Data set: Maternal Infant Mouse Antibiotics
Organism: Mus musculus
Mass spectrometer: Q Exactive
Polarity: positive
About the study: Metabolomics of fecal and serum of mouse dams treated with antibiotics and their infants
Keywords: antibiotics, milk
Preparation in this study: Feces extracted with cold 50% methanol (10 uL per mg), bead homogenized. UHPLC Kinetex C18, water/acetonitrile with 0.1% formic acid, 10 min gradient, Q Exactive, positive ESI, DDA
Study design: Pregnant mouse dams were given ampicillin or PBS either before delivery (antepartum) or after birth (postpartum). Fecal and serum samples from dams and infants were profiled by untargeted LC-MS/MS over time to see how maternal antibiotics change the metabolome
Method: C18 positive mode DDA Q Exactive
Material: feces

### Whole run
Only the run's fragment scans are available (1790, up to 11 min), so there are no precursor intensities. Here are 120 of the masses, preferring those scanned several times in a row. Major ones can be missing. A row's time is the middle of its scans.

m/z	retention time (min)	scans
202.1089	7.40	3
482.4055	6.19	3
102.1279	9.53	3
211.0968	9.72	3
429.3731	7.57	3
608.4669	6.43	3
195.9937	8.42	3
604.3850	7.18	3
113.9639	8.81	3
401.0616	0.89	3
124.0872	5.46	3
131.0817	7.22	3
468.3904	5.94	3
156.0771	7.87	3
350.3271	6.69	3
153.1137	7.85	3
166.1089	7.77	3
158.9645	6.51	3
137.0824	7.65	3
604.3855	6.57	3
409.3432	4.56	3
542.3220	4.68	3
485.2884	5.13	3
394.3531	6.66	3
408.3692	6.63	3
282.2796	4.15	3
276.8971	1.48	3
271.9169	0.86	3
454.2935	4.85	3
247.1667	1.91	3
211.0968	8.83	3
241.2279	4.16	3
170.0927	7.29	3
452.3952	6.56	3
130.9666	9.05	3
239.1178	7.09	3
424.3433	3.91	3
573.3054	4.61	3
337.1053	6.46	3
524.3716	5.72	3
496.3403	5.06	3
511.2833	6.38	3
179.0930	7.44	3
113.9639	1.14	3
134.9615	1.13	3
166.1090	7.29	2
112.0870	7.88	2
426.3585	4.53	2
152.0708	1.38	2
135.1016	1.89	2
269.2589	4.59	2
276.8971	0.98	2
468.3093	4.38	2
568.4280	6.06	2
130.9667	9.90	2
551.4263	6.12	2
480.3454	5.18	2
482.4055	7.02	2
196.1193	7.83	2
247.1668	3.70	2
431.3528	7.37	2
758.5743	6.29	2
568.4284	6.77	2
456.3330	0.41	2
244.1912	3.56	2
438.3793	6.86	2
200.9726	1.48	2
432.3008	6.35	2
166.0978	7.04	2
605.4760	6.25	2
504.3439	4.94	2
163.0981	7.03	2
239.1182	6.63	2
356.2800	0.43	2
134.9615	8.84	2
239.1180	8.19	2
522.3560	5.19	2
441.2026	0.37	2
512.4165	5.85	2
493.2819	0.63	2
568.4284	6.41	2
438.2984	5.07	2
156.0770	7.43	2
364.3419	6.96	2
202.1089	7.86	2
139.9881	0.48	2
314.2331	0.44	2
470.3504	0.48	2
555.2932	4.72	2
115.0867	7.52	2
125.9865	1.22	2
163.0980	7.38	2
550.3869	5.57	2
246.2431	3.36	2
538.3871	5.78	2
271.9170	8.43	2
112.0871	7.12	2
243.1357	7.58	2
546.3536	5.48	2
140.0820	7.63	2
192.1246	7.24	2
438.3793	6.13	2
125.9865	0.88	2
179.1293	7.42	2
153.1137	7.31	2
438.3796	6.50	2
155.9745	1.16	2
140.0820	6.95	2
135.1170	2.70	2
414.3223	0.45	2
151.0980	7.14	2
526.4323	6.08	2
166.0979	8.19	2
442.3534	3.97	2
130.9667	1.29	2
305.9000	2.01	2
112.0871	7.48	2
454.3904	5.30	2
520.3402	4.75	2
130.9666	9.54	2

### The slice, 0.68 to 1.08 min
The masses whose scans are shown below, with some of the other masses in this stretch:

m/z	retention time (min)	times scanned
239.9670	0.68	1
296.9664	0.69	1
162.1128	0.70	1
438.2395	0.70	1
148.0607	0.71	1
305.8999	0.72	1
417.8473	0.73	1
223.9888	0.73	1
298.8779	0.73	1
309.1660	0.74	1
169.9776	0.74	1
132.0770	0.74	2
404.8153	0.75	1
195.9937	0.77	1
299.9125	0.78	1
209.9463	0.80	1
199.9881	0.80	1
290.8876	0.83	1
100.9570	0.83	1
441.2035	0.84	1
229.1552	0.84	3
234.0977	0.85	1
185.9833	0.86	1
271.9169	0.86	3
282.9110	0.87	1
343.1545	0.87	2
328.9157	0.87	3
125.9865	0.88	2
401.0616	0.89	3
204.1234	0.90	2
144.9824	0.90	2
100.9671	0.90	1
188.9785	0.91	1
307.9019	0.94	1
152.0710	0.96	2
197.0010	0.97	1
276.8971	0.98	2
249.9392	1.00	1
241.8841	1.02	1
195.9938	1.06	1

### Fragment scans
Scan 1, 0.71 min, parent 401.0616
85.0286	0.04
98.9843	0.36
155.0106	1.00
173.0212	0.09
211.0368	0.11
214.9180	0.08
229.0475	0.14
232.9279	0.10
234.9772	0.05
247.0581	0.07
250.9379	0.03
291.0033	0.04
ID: [M+H]+ of C9H22O13P2; best candidate, uncertain: bis(glycerophospho)glycerol, O=P(O)(OCC(O)CO)OCC(O)COP(=O)(O)OCC(O)CO. Likely class: Organic phosphoric acids and derivatives.
Peak formulas, by exact mass:
247.0581 C6H16O8P+
234.9772 C3H9O8P2+
229.0475 C6H14O7P+
211.0368 C6H12O6P+
173.0212 C3H10O6P+
155.0106 C3H8O5P+
98.9843 H4O4P+
85.0286 C4H5O2+
Chance of each structure for C9H22O13P2 [M+H]+:
bis(glycerophospho)glycerol, O=P(O)(OCC(O)CO)OCC(O)COP(=O)(O)OCC(O)CO: 0.60
O=P(O)(OCC(O)CO)OP(=O)(OCC(O)CO)OCC(O)CO: 0.08
none of these: 0.32

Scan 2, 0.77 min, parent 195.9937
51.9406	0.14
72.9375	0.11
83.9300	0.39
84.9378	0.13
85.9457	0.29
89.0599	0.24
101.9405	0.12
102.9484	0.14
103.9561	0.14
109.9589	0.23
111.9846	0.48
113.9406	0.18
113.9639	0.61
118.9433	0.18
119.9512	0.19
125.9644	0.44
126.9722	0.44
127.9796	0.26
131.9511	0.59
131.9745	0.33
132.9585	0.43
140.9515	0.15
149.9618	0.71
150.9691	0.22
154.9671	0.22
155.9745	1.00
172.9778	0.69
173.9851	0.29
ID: Reads as inorganic or metal-containing ion.

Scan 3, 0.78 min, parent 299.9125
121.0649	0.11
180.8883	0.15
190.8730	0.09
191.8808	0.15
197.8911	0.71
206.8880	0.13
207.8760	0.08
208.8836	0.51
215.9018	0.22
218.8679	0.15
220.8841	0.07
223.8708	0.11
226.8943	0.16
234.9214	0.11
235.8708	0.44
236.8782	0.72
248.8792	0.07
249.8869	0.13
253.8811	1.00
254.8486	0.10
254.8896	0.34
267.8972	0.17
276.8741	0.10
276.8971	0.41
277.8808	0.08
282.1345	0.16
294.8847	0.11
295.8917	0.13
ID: Reads as inorganic or metal-containing ion.

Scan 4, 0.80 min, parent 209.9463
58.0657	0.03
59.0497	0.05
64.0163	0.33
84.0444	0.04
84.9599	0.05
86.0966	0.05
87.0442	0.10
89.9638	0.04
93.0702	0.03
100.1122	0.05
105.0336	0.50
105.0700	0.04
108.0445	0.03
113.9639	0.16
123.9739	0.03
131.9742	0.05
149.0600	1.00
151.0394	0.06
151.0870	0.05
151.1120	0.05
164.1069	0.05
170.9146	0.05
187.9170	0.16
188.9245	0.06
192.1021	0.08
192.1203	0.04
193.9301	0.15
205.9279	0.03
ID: Unassigned.

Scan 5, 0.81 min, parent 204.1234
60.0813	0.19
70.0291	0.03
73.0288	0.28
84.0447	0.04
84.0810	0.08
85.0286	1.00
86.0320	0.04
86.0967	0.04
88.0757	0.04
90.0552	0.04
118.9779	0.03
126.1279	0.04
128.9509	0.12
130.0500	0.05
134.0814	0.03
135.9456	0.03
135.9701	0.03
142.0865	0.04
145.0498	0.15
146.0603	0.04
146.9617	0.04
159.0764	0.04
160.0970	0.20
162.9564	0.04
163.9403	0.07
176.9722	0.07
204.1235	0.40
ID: The ion is C9H18NO4+.
Peak formulas, by exact mass:
204.1235 C9H18NO4+ precursor
160.0970 C7H14NO3+ (loss of C2H4O)
145.0498 C6H9O4+ (loss of C3H9N)
142.0865 C7H12NO2+ (loss of C2H6O2)
130.0500 C5H8NO3+ (loss of C4H10O)
126.1279 C8H16N+ (loss of CH2O4)
88.0757 C4H10NO+
85.0286 C4H5O2+
84.0810 C5H10N+
84.0447 C4H6NO+
73.0288 C3H5O2+
60.0813 C3H10N+

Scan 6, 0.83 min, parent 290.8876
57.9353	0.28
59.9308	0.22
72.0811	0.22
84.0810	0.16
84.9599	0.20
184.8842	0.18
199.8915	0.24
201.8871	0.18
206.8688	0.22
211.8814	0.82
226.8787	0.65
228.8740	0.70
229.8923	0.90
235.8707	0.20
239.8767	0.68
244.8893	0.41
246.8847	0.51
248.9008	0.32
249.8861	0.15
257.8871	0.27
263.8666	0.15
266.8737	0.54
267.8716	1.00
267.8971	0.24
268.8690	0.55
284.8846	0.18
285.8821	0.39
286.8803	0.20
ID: Reads as inorganic or metal-containing ion.

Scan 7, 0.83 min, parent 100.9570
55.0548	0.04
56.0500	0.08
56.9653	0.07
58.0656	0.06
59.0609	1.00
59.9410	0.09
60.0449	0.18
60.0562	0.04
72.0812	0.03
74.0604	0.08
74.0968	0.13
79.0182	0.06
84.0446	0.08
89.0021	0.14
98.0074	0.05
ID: Not annotated.

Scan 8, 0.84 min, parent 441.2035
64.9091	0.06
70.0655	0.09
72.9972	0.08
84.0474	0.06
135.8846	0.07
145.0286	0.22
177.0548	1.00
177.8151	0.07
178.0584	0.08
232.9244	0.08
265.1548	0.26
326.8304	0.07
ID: [M+H]+ of C24H28N2O6: Diferuloyl putrescine, COc1cc(C=CC(=O)NCCCCNC(=O)C=Cc2ccc(O)c(OC)c2)ccc1O. Likely class: Cinnamic acids and derivatives.
Peak formulas, by exact mass:
265.1548 C14H21N2O3+ (piece *NCCCCNC(=O)C=Cc1ccc(O)c(OC)c1)
177.0548 C10H9O3+ feruloyl acylium
145.0286 C9H5O2+
70.0655 C4H8N+
Chance of each structure for C24H28N2O6 [M+H]+:
Diferuloyl putrescine, COc1cc(C=CC(=O)NCCCCNC(=O)C=Cc2ccc(O)c(OC)c2)ccc1O: 0.92
none of these: 0.08

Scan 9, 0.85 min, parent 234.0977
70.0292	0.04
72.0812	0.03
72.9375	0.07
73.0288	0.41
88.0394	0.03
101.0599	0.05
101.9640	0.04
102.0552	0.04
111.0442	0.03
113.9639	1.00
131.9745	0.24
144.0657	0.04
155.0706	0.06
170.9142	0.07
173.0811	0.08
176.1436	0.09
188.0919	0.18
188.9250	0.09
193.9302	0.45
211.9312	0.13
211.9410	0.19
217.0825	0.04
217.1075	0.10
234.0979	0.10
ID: Ion formula probably C9H16NO6+. Another ion of the same compound would help confirm this. Much of the strong signal is not assigned to this ion.

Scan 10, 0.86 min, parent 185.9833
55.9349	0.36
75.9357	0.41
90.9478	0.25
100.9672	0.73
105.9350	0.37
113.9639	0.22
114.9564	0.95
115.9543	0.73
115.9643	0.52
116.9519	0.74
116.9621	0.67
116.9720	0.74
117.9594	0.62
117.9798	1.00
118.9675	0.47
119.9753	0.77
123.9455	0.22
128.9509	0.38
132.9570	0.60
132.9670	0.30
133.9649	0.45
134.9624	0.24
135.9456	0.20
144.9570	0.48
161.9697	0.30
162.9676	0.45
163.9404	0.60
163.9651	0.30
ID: Reads as inorganic or metal-containing ion.

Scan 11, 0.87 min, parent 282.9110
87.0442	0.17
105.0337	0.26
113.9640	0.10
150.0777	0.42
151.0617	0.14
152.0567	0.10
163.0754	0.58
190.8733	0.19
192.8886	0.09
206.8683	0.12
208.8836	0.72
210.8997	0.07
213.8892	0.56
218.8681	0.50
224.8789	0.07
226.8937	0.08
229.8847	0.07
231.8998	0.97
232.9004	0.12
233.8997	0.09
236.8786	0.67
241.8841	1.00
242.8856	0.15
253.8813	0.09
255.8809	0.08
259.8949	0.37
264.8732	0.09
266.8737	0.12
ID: Reads as inorganic or metal-containing ion.

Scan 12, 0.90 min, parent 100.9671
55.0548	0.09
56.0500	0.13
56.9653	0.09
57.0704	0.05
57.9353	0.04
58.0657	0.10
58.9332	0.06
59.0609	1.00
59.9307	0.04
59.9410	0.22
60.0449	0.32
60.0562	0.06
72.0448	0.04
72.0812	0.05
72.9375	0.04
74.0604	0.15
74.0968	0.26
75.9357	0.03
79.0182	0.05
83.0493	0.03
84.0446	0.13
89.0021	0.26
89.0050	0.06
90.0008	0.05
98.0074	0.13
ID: Unassigned.

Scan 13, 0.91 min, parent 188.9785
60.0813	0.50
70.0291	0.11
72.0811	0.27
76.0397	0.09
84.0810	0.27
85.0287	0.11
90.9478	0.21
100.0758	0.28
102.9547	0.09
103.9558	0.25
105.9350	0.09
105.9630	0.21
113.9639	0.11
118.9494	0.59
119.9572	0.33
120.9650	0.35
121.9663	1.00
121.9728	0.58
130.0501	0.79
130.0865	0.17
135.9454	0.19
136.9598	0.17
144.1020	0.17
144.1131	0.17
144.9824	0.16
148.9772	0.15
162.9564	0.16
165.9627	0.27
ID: Reads as inorganic or metal-containing ion.

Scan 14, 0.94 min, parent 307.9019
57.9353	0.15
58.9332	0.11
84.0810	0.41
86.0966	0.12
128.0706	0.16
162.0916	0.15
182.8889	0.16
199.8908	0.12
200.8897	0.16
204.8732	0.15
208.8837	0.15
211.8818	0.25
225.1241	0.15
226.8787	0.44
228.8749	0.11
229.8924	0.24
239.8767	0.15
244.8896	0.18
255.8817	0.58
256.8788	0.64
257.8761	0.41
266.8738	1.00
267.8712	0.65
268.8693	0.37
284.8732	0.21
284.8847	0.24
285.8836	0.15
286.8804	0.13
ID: Fragments with one fitting formula: 86.0966 C5H12N+, 84.0810 C5H10N+. Often a marker: 84.0810 (lysine or pipecolate immonium); isomers are possible.

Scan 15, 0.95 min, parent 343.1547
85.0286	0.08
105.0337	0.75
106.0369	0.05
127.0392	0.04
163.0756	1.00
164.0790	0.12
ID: [M+H]+ of C20H22O5; probably Di(propylene glycol) dibenzoate, CC(COCC(C)OC(=O)c1ccccc1)OC(=O)c1ccccc1 or a near isomer. Likely class: Benzene and substituted derivatives.
Peak formulas, by exact mass:
163.0756 C10H11O2+
105.0337 C7H5O+
85.0286 C4H5O2+
Chance of each structure for C20H22O5 [M+H]+:
Di(propylene glycol) dibenzoate, CC(COCC(C)OC(=O)c1ccccc1)OC(=O)c1ccccc1: 0.35
2-(2-benzoyloxypropoxy)propyl benzoate, CC(COC(=O)c1ccccc1)OCC(C)OC(=O)c1ccccc1: 0.18
2-(1-benzoyloxypropan-2-yloxy)propyl benzoate, CC(COC(=O)c1ccccc1)OC(C)COC(=O)c1ccccc1: 0.06
3-(3-benzoyloxypropoxy)propyl benzoate, O=C(OCCCOCCCOC(=O)c1ccccc1)c1ccccc1: 0.05
none of these: 0.36

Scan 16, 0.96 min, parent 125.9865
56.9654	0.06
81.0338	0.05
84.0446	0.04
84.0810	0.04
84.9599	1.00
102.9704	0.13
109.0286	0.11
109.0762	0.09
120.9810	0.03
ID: Probably not a sample metabolite as such: calcium adduct ion, CaC3H4NO2+.

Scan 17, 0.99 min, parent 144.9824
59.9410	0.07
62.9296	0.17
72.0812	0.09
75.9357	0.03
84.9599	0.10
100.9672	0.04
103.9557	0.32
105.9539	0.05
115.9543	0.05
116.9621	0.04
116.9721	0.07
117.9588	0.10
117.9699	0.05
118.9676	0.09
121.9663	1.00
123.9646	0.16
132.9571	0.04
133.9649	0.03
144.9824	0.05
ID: Reads as inorganic or metal-containing ion.

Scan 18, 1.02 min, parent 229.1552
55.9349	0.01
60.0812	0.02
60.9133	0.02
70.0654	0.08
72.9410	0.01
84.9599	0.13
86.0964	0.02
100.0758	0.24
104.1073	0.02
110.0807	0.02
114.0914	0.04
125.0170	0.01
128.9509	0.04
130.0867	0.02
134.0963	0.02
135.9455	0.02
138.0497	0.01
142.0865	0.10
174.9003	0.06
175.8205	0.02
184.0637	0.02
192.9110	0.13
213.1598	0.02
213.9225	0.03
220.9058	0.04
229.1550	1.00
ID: Ion formula probably C11H21N2O3+.
Peak formulas, by exact mass:
229.1550 C11H21N2O3+ precursor
142.0865 C7H12NO2+ (loss of C4H9NO)
134.0963 C9H12N+
130.0867 C6H12NO2+ (loss of C5H9NO)
114.0914 C6H12NO+
104.1073 C5H14NO+
100.0758 C5H10NO+
86.0964 C5H12N+
70.0654 C4H8N+
60.0812 C3H10N+

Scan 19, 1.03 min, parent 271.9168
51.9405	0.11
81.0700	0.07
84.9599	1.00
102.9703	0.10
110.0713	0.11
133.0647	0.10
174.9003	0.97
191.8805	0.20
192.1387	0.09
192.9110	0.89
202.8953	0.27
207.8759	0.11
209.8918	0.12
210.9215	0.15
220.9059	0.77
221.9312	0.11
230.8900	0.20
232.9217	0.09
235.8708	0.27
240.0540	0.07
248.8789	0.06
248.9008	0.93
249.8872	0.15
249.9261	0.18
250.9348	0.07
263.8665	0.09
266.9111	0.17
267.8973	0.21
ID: Reads as inorganic or metal-containing ion.

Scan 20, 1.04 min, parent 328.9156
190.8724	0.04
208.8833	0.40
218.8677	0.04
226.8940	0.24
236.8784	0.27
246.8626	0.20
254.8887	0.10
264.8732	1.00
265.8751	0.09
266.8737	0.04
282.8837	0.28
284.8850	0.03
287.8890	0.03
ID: Reads as inorganic or metal-containing ion.

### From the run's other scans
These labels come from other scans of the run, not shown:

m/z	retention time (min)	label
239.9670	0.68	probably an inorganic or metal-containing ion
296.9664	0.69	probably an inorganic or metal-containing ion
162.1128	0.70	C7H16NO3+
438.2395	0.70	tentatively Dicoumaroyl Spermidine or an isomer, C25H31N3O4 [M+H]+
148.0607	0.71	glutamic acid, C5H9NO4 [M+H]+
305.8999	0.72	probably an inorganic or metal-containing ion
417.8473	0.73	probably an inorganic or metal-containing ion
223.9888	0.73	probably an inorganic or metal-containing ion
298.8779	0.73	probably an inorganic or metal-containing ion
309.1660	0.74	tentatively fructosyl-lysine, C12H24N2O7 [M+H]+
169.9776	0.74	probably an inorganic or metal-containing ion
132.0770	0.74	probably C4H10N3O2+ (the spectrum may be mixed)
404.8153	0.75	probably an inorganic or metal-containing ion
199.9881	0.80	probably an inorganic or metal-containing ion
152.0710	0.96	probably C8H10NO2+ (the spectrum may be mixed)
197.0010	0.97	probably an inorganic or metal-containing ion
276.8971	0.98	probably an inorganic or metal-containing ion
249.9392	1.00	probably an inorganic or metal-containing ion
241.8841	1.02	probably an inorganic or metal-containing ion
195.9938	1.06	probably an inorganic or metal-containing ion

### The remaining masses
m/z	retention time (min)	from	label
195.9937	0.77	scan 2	probably an inorganic or metal-containing ion
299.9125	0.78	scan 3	probably an inorganic or metal-containing ion
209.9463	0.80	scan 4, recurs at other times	unknown (perhaps background, or a peak's tail)
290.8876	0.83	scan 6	probably an inorganic or metal-containing ion
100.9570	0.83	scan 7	unknown
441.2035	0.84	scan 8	Diferuloyl putrescine, C24H28N2O6 [M+H]+
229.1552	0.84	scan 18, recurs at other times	tentatively C11H21N2O3+ (perhaps background, or a peak's tail)
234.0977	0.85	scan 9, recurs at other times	tentatively C9H16NO6+ (the spectrum may be mixed) (perhaps background, or a peak's tail)
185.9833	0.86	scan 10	probably an inorganic or metal-containing ion
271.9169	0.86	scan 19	probably an inorganic or metal-containing ion
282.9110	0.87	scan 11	probably an inorganic or metal-containing ion
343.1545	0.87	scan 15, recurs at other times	likely Di(propylene glycol) dibenzoate or an isomer, C20H22O5 [M+H]+, usually a lab contaminant (perhaps background, or a peak's tail)
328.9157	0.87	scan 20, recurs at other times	probably an inorganic or metal-containing ion (perhaps background, or a peak's tail)
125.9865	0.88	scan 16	probably a calcium adduct ion
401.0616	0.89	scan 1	tentatively bis(glycerophospho)glycerol, C9H22O13P2 [M+H]+
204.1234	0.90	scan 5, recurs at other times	C9H18NO4+ (perhaps background, or a peak's tail)
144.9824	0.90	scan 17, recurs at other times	probably an inorganic or metal-containing ion (perhaps background, or a peak's tail)
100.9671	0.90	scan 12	unknown
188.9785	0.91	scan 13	probably an inorganic or metal-containing ion
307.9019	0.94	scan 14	unknown